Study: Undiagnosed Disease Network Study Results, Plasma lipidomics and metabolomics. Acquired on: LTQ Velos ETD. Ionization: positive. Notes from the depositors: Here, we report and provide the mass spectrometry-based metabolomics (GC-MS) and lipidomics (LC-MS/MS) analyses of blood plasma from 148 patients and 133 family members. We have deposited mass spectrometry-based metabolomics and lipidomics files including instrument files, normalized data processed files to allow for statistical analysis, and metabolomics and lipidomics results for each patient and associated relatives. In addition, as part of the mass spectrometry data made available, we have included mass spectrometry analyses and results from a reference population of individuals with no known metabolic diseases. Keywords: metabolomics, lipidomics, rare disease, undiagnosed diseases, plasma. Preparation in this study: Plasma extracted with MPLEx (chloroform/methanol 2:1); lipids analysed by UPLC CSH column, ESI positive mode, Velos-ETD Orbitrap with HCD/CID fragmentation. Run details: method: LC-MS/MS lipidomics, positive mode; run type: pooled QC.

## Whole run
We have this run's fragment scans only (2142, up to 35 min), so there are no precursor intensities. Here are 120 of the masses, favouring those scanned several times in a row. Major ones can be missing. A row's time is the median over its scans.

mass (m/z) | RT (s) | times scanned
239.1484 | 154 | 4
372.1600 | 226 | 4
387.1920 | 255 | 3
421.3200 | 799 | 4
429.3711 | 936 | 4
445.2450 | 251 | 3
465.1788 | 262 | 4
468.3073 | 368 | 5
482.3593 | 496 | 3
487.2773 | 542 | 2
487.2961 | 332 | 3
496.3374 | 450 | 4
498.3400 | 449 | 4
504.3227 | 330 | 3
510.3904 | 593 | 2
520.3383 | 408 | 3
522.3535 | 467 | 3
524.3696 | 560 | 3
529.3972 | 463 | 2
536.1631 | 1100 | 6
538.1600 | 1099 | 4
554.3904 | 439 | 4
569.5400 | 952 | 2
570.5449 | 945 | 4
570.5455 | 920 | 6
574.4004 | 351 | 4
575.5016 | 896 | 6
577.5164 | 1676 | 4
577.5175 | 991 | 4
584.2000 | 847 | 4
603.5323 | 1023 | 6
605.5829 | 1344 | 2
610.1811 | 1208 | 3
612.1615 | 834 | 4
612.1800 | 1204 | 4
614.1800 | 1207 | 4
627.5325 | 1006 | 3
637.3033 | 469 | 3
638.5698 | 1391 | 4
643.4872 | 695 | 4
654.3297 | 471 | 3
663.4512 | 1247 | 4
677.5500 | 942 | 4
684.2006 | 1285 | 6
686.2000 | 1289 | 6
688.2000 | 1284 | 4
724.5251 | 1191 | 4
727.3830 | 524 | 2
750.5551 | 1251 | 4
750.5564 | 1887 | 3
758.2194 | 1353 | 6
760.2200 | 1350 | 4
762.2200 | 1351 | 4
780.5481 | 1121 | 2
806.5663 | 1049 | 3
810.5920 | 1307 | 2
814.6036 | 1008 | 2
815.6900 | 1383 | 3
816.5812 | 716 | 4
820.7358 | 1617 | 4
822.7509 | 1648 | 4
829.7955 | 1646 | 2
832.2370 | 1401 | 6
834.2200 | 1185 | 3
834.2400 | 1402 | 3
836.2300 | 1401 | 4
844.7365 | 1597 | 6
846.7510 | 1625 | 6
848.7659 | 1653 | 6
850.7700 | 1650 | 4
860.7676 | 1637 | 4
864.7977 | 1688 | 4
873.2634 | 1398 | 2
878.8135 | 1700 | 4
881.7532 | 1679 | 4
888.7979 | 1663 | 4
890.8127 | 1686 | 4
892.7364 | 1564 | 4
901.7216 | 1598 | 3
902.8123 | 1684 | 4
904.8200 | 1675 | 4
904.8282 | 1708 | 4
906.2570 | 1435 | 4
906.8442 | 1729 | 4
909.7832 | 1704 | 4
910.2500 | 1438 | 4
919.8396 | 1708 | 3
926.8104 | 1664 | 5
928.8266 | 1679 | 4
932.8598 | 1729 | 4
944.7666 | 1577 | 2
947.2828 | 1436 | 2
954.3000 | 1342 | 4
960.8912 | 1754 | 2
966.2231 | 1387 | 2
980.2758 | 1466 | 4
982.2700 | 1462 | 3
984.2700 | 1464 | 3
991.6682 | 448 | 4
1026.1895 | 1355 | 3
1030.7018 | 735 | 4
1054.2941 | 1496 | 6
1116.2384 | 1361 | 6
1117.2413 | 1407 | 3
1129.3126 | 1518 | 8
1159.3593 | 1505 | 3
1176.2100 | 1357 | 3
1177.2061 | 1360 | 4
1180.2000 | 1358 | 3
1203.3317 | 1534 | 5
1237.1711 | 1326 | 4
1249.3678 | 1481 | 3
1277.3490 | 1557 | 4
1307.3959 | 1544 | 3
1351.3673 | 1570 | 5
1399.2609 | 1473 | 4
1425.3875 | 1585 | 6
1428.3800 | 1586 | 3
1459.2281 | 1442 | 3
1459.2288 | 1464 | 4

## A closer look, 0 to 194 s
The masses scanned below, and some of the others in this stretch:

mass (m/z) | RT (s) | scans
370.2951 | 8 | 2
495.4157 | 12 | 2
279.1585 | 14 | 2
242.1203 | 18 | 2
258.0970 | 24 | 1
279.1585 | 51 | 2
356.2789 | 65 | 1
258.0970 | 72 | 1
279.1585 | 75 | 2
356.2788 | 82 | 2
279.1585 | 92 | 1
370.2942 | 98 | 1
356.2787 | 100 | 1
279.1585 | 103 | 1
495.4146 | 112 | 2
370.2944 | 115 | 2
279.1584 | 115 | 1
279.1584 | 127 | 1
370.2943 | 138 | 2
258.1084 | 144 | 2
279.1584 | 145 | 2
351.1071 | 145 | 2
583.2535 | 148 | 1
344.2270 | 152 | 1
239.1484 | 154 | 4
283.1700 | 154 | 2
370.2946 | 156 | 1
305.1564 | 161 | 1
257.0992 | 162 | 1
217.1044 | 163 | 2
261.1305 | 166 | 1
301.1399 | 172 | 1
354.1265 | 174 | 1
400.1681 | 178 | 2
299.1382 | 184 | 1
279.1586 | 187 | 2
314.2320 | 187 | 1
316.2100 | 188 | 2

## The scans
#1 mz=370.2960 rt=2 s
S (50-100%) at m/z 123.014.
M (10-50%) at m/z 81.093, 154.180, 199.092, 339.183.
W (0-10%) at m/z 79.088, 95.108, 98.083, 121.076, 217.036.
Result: Ion formula probably C21H40NO4+. A better scan would help confirm this. Some main peaks are unassigned, so the spectrum may be mixed.

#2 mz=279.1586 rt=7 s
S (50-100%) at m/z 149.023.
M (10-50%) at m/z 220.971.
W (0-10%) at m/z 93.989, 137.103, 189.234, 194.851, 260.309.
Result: Likely formula C16H22O4 ([M+H]+, ion C16H23O4+). Confidence 0.87.
Candidates for C16H22O4 [M+H]+, with the chance of each:
- Diisobutyl phthalate, CC(C)COC(=O)c1ccccc1C(=O)OCC(C)C (0.21)
- Dibutyl phthalate, CCCCOC(=O)c1ccccc1C(=O)OCCCC (0.07)
- Octyl hydrogen phthalate, CCCCCCCCOC(=O)c1ccccc1C(=O)O (0.05)
- not listed (0.67)
Assigned peaks:
- m/z 149.023 C8H5O3+ (C8H18O lost)

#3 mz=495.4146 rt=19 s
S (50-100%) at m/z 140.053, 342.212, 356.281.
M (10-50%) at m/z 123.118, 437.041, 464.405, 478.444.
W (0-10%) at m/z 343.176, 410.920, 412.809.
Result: Ion formula probably C29H55N2O4+.

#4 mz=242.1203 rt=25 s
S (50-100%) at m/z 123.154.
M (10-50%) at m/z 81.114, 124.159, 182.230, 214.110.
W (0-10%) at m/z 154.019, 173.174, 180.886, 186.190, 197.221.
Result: Ion formula probably C12H20NO2S+. A better scan would help confirm this. Some main peaks are unassigned, so the spectrum may be mixed.

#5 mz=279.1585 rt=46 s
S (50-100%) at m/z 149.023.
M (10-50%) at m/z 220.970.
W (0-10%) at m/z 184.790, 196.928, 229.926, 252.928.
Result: Likely formula C16H22O4 ([M+H]+, ion C16H23O4+). Confidence 0.96. Likely class: Benzene and substituted derivatives.
Assigned peaks:
- m/z 149.023 C8H5O3+ (C8H18O lost)

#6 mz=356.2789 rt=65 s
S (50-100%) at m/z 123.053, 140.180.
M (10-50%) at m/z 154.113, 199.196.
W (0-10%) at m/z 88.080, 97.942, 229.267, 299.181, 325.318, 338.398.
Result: Ion formula probably C20H38NO4+. A better scan would help confirm this. Some main peaks are unassigned, so the spectrum may be mixed.

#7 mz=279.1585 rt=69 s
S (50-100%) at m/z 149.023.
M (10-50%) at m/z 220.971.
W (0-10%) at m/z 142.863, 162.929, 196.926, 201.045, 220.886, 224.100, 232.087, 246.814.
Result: Likely formula C16H22O4 ([M+H]+, ion C16H23O4+). Confidence 0.90. Likely class: Benzene and substituted derivatives. A better scan would help confirm this.
Candidates for C16H22O4 [M+H]+, with the chance of each:
- Dibutyl phthalate, CCCCOC(=O)c1ccccc1C(=O)OCCCC (0.29)
- Diisobutyl phthalate, CC(C)COC(=O)c1ccccc1C(=O)OCC(C)C (0.09)
- MEHP, CCCCC(CC)COC(=O)c1ccccc1C(=O)O (0.06)
- Octyl hydrogen phthalate, CCCCCCCCOC(=O)c1ccccc1C(=O)O (0.04)
- not listed (0.52)
Assigned peaks:
- m/z 149.023 C8H5O3+ (C8H18O lost)

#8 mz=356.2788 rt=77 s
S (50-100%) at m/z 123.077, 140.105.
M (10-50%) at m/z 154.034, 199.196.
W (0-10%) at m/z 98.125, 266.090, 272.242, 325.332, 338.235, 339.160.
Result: Ion formula probably C20H38NO4+. Some main peaks are unassigned, so the spectrum may be mixed.

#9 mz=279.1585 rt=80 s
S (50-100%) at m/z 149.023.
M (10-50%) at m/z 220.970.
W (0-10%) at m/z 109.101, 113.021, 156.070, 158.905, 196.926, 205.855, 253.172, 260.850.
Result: Likely formula C16H22O4 ([M+H]+, ion C16H23O4+). Confidence 0.95. Likely class: Benzene and substituted derivatives.
Assigned peaks:
- m/z 149.023 C8H5O3+ (C8H18O lost)

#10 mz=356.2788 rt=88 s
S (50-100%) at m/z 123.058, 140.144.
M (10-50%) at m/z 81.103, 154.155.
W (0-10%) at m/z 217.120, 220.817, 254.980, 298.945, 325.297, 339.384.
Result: Ion formula probably C20H38NO4+. Some main peaks are unassigned, so the spectrum may be mixed.

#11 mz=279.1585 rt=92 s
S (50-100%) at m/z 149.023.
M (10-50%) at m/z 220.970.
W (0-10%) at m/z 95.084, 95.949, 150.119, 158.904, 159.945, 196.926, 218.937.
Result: Likely formula C16H22O4 ([M+H]+, ion C16H23O4+). Confidence 0.95.
Assigned peaks:
- m/z 149.023 C8H5O3+ (C8H18O lost)

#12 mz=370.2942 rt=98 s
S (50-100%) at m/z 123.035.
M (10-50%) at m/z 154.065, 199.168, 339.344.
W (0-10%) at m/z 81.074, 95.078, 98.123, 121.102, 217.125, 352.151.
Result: Ion formula probably C21H40NO4+.

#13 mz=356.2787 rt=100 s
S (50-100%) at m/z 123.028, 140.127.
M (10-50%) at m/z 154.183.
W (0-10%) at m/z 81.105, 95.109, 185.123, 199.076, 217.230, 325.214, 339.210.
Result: Ion formula probably C20H38NO4+. A better scan would help confirm this. Some main peaks are unassigned, so the spectrum may be mixed.

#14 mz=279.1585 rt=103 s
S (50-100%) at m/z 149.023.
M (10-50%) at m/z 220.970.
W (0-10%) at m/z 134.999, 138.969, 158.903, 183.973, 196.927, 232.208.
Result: Likely formula C16H22O4 ([M+H]+, ion C16H23O4+). Confidence 0.95. Likely class: Benzene and substituted derivatives.
Assigned peaks:
- m/z 149.023 C8H5O3+ (C8H18O lost)

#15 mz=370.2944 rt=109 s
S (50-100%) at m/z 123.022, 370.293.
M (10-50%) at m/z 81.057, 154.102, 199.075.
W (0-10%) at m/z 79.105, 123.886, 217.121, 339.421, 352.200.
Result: Ion formula probably C21H40NO4+. A better scan would help confirm this.

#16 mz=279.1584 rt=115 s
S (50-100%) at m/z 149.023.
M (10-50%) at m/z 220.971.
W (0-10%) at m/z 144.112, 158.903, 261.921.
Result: Likely formula C16H22O4 ([M+H]+, ion C16H23O4+). Confidence 0.82. Likely class: Benzene and substituted derivatives.
Candidates for C16H22O4 [M+H]+, with the chance of each:
- Dibutyl phthalate, CCCCOC(=O)c1ccccc1C(=O)OCCCC (0.27)
- Diisobutyl phthalate, CC(C)COC(=O)c1ccccc1C(=O)OCC(C)C (0.07)
- Octyl hydrogen phthalate, CCCCCCCCOC(=O)c1ccccc1C(=O)O (0.07)
- not listed (0.59)
Assigned peaks:
- m/z 149.023 C8H5O3+ (C8H18O lost)

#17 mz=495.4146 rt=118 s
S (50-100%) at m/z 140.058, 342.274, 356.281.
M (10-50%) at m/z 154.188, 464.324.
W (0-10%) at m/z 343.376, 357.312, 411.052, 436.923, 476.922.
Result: Ion formula probably C29H55N2O4+. Confidence 0.56.
Assigned peaks:
- m/z 357.312 C20H41N2O3+ (C9H14O lost)
- m/z 356.281 C20H38NO4+ (C9H17N lost)
- m/z 140.058 C6H8N2O2+•

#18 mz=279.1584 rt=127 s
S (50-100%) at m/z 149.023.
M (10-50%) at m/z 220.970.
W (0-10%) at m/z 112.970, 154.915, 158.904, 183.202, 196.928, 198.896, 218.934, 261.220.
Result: Likely formula C16H22O4 ([M+H]+, ion C16H23O4+). Confidence 0.94. Likely class: Benzene and substituted derivatives.
Assigned peaks:
- m/z 149.023 C8H5O3+ (C8H18O lost)

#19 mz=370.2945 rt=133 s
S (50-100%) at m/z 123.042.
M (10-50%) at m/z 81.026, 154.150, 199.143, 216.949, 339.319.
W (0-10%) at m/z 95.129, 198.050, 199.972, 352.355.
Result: Ion formula probably C21H40NO4+. A better scan would help confirm this. Some main peaks are unassigned, so the spectrum may be mixed.

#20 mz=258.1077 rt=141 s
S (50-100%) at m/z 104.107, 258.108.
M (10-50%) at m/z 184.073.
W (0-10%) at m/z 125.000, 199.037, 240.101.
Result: The ion is C8H21NO6P+. Confidence 0.99. Likely class: Glycerophospholipids.
Assigned peaks:
- m/z 258.108 C8H21NO6P+ (precursor)
- m/z 184.073 C5H15NO4P+ (C3H6O2 lost)
- m/z 125.000 C2H6O4P+ (C6H15NO2 lost)
- m/z 104.107 C5H14NO+ (C3H7O5P lost)

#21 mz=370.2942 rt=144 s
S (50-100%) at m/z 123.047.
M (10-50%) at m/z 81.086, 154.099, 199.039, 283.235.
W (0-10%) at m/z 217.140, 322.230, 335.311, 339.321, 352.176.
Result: Ion formula probably C21H40NO4+. A better scan would help confirm this.

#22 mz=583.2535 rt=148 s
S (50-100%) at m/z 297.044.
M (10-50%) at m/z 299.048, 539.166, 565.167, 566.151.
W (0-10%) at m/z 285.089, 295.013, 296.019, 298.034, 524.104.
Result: Ion formula probably C33H35N4O6+. A better scan would help confirm this. Confidence 0.69.

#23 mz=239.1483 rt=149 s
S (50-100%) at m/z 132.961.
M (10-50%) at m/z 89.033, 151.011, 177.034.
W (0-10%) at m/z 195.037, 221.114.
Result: The ion is C10H23O6+. A better scan would help confirm this. Some main peaks are unassigned, so the spectrum may be mixed.

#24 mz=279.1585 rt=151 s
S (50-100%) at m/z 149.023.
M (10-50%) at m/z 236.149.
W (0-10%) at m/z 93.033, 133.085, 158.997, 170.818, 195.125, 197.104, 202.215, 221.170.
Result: Likely formula C16H22O4 ([M+H]+, ion C16H23O4+). Confidence 0.84.
Candidates for C16H22O4 [M+H]+, with the chance of each:
- Diisobutyl phthalate, CC(C)COC(=O)c1ccccc1C(=O)OCC(C)C (0.33)
- Octyl hydrogen phthalate, CCCCCCCCOC(=O)c1ccccc1C(=O)O (0.07)
- Dibutyl phthalate, CCCCOC(=O)c1ccccc1C(=O)OCCCC (0.07)
- 2-Methyl butyl propyl phthalate, CCCOC(=O)c1ccccc1C(=O)OCC(C)CC (0.05)
- not listed (0.48)
Assigned peaks:
- m/z 149.023 C8H5O3+ (C8H18O lost)

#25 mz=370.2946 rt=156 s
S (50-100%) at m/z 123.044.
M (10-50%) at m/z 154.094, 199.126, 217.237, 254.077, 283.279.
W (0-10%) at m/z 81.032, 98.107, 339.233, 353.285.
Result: Ion formula probably C21H40NO4+.

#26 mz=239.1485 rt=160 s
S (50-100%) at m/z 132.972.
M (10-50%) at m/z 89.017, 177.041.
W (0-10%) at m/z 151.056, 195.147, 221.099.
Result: The ion is C10H23O6+. A better scan would help confirm this. Some main peaks are unassigned, so the spectrum may be mixed.

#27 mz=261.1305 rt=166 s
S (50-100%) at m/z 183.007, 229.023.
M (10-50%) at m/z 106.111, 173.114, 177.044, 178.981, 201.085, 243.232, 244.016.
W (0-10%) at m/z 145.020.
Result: Ion formula probably C10H22NaO6+. This ion alone may not settle the call. Some main peaks are unassigned, so the spectrum may be mixed.

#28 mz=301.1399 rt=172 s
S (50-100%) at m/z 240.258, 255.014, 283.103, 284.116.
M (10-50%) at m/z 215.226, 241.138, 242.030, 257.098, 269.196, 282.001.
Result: Ion formula probably C16H22NaO4+. A better scan would help confirm this. Some main peaks are unassigned, so the spectrum may be mixed.

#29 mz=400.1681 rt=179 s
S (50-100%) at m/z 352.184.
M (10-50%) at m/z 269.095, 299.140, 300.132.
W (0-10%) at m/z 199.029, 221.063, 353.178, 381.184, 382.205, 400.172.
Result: The ion is C21H26N3O3S+. A better scan would help confirm this.

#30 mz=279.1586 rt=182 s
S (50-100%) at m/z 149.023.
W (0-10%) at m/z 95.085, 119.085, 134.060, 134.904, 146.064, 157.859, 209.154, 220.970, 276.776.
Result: Likely formula C16H22O4 ([M+H]+, ion C16H23O4+). Confidence 0.94. Likely class: Benzene and substituted derivatives.
Assigned peaks:
- m/z 149.023 C8H5O3+ (C8H18O lost)

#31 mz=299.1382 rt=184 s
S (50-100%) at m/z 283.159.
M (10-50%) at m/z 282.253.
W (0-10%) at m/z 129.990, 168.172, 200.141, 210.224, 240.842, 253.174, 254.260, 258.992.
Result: Ion formula probably C17H19N2O3+. A better scan would help confirm this. Some main peaks are unassigned, so the spectrum may be mixed.

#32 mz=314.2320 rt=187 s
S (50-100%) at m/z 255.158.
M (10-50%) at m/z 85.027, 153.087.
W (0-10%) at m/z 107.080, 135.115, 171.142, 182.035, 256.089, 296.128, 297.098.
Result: The ion is C17H32NO4+. Confidence 0.98. Likely class: Fatty Acyls.
Assigned peaks:
- m/z 255.158 C14H23O4+ (C3H9N lost)

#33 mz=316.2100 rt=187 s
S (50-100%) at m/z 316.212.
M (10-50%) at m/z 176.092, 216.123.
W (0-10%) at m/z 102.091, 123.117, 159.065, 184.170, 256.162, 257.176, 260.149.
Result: [M+H]+ of C16H29NO5; best candidate, uncertain: COC(=O)CCC(=O)OCCN1C(C)(C)CC(O)CC1(C)C. Confidence 0.64.
Candidates for C16H29NO5 [M+H]+, with the chance of each:
- COC(=O)CCC(=O)OCCN1C(C)(C)CC(O)CC1(C)C (0.64)
- C=C(CC(=O)OC)OOCCN1C(C)(C)CC(O)CC1(C)C (0.06)
- COC(=O)CCC(=O)OCCN1C(C)(C)CCC(O)C1(C)C (0.03)
- not listed (0.27)
Assigned peaks:
- m/z 316.212 C16H30NO5+ (precursor)
- m/z 260.149 C12H22NO5+ (C4H8 lost)
- m/z 216.123 C10H18NO4+ (C6H12O lost)
- m/z 176.092 C7H14NO4+ (C9H16O lost)
- m/z 159.065 C7H11O4+ (C9H19NO lost)
- m/z 123.117 C9H15+ (C7H15NO5 lost)
- m/z 102.091 C5H12NO+

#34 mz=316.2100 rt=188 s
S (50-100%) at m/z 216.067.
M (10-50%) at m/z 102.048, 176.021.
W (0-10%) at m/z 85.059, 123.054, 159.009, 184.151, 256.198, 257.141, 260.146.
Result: The ion is C16H30NO5+. A better scan would help confirm this. Some main peaks are unassigned, so the spectrum may be mixed.

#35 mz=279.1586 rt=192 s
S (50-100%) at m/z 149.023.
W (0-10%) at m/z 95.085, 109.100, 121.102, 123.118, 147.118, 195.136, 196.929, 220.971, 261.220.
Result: Likely formula C16H22O4 ([M+H]+, ion C16H23O4+). Confidence 0.94. Likely class: Benzene and substituted derivatives.
Assigned peaks:
- m/z 149.023 C8H5O3+ (C8H18O lost)
- m/z 95.085 C7H11+ (C9H12O4 lost)

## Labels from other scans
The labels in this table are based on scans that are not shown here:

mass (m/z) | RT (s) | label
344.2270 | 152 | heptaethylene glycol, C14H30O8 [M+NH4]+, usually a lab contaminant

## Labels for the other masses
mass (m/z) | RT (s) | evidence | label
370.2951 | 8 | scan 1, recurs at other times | tentatively C21H40NO4+ (the spectrum may be mixed) (perhaps background, or a peak's tail)
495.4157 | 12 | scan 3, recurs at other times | tentatively C29H55N2O4+ (perhaps background, or a peak's tail)
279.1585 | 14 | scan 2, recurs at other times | probably C16H22O4 [M+H]+ (perhaps background, or a peak's tail)
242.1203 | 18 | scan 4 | tentatively C12H20NO2S+ (the spectrum may be mixed)
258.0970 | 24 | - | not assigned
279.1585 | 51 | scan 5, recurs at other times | probably C16H22O4 [M+H]+ (perhaps background, or a peak's tail)
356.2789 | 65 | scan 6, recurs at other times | tentatively C20H38NO4+ (the spectrum may be mixed) (perhaps background, or a peak's tail)
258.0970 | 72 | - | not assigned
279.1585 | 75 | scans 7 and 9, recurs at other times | probably C16H22O4 [M+H]+ (perhaps background, or a peak's tail)
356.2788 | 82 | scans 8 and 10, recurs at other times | tentatively C20H38NO4+ (the spectrum may be mixed) (perhaps background, or a peak's tail)
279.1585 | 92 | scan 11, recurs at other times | probably C16H22O4 [M+H]+ (perhaps background, or a peak's tail)
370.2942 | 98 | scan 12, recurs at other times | tentatively C21H40NO4+ (perhaps background, or a peak's tail)
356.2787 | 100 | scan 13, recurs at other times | tentatively C20H38NO4+ (the spectrum may be mixed) (perhaps background, or a peak's tail)
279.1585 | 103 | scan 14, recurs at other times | probably C16H22O4 [M+H]+ (perhaps background, or a peak's tail)
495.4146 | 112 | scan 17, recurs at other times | tentatively C29H55N2O4+ (perhaps background, or a peak's tail)
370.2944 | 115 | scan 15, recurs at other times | tentatively C21H40NO4+ (perhaps background, or a peak's tail)
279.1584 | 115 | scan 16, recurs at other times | probably C16H22O4 [M+H]+ (perhaps background, or a peak's tail)
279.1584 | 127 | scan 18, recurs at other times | probably C16H22O4 [M+H]+ (perhaps background, or a peak's tail)
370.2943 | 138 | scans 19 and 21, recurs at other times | tentatively C21H40NO4+ (the spectrum may be mixed) (perhaps background, or a peak's tail)
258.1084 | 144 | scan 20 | C8H21NO6P+
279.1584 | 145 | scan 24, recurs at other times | probably C16H22O4 [M+H]+ (perhaps background, or a peak's tail)
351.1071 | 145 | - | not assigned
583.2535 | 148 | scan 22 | tentatively C33H35N4O6+
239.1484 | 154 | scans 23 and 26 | probably C10H23O6+ (the spectrum may be mixed)
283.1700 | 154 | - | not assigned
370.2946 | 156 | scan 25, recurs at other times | tentatively C21H40NO4+ (perhaps background, or a peak's tail)
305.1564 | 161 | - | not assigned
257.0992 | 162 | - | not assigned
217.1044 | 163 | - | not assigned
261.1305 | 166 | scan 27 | tentatively C10H22NaO6+ (the spectrum may be mixed)
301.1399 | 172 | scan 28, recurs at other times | tentatively C16H22NaO4+ (the spectrum may be mixed) (perhaps background, or a peak's tail)
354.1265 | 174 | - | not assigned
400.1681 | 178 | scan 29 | probably C21H26N3O3S+
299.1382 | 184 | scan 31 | tentatively C17H19N2O3+ (the spectrum may be mixed)
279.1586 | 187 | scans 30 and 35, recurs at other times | probably C16H22O4 [M+H]+ (perhaps background, or a peak's tail)
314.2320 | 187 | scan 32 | C17H32NO4+
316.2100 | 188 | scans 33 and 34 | tentatively COC(=O)CCC(=O)OCCN1C(C)(C)CC(O)CC1(C)C, C16H29NO5 [M+H]+, usually a lab contaminant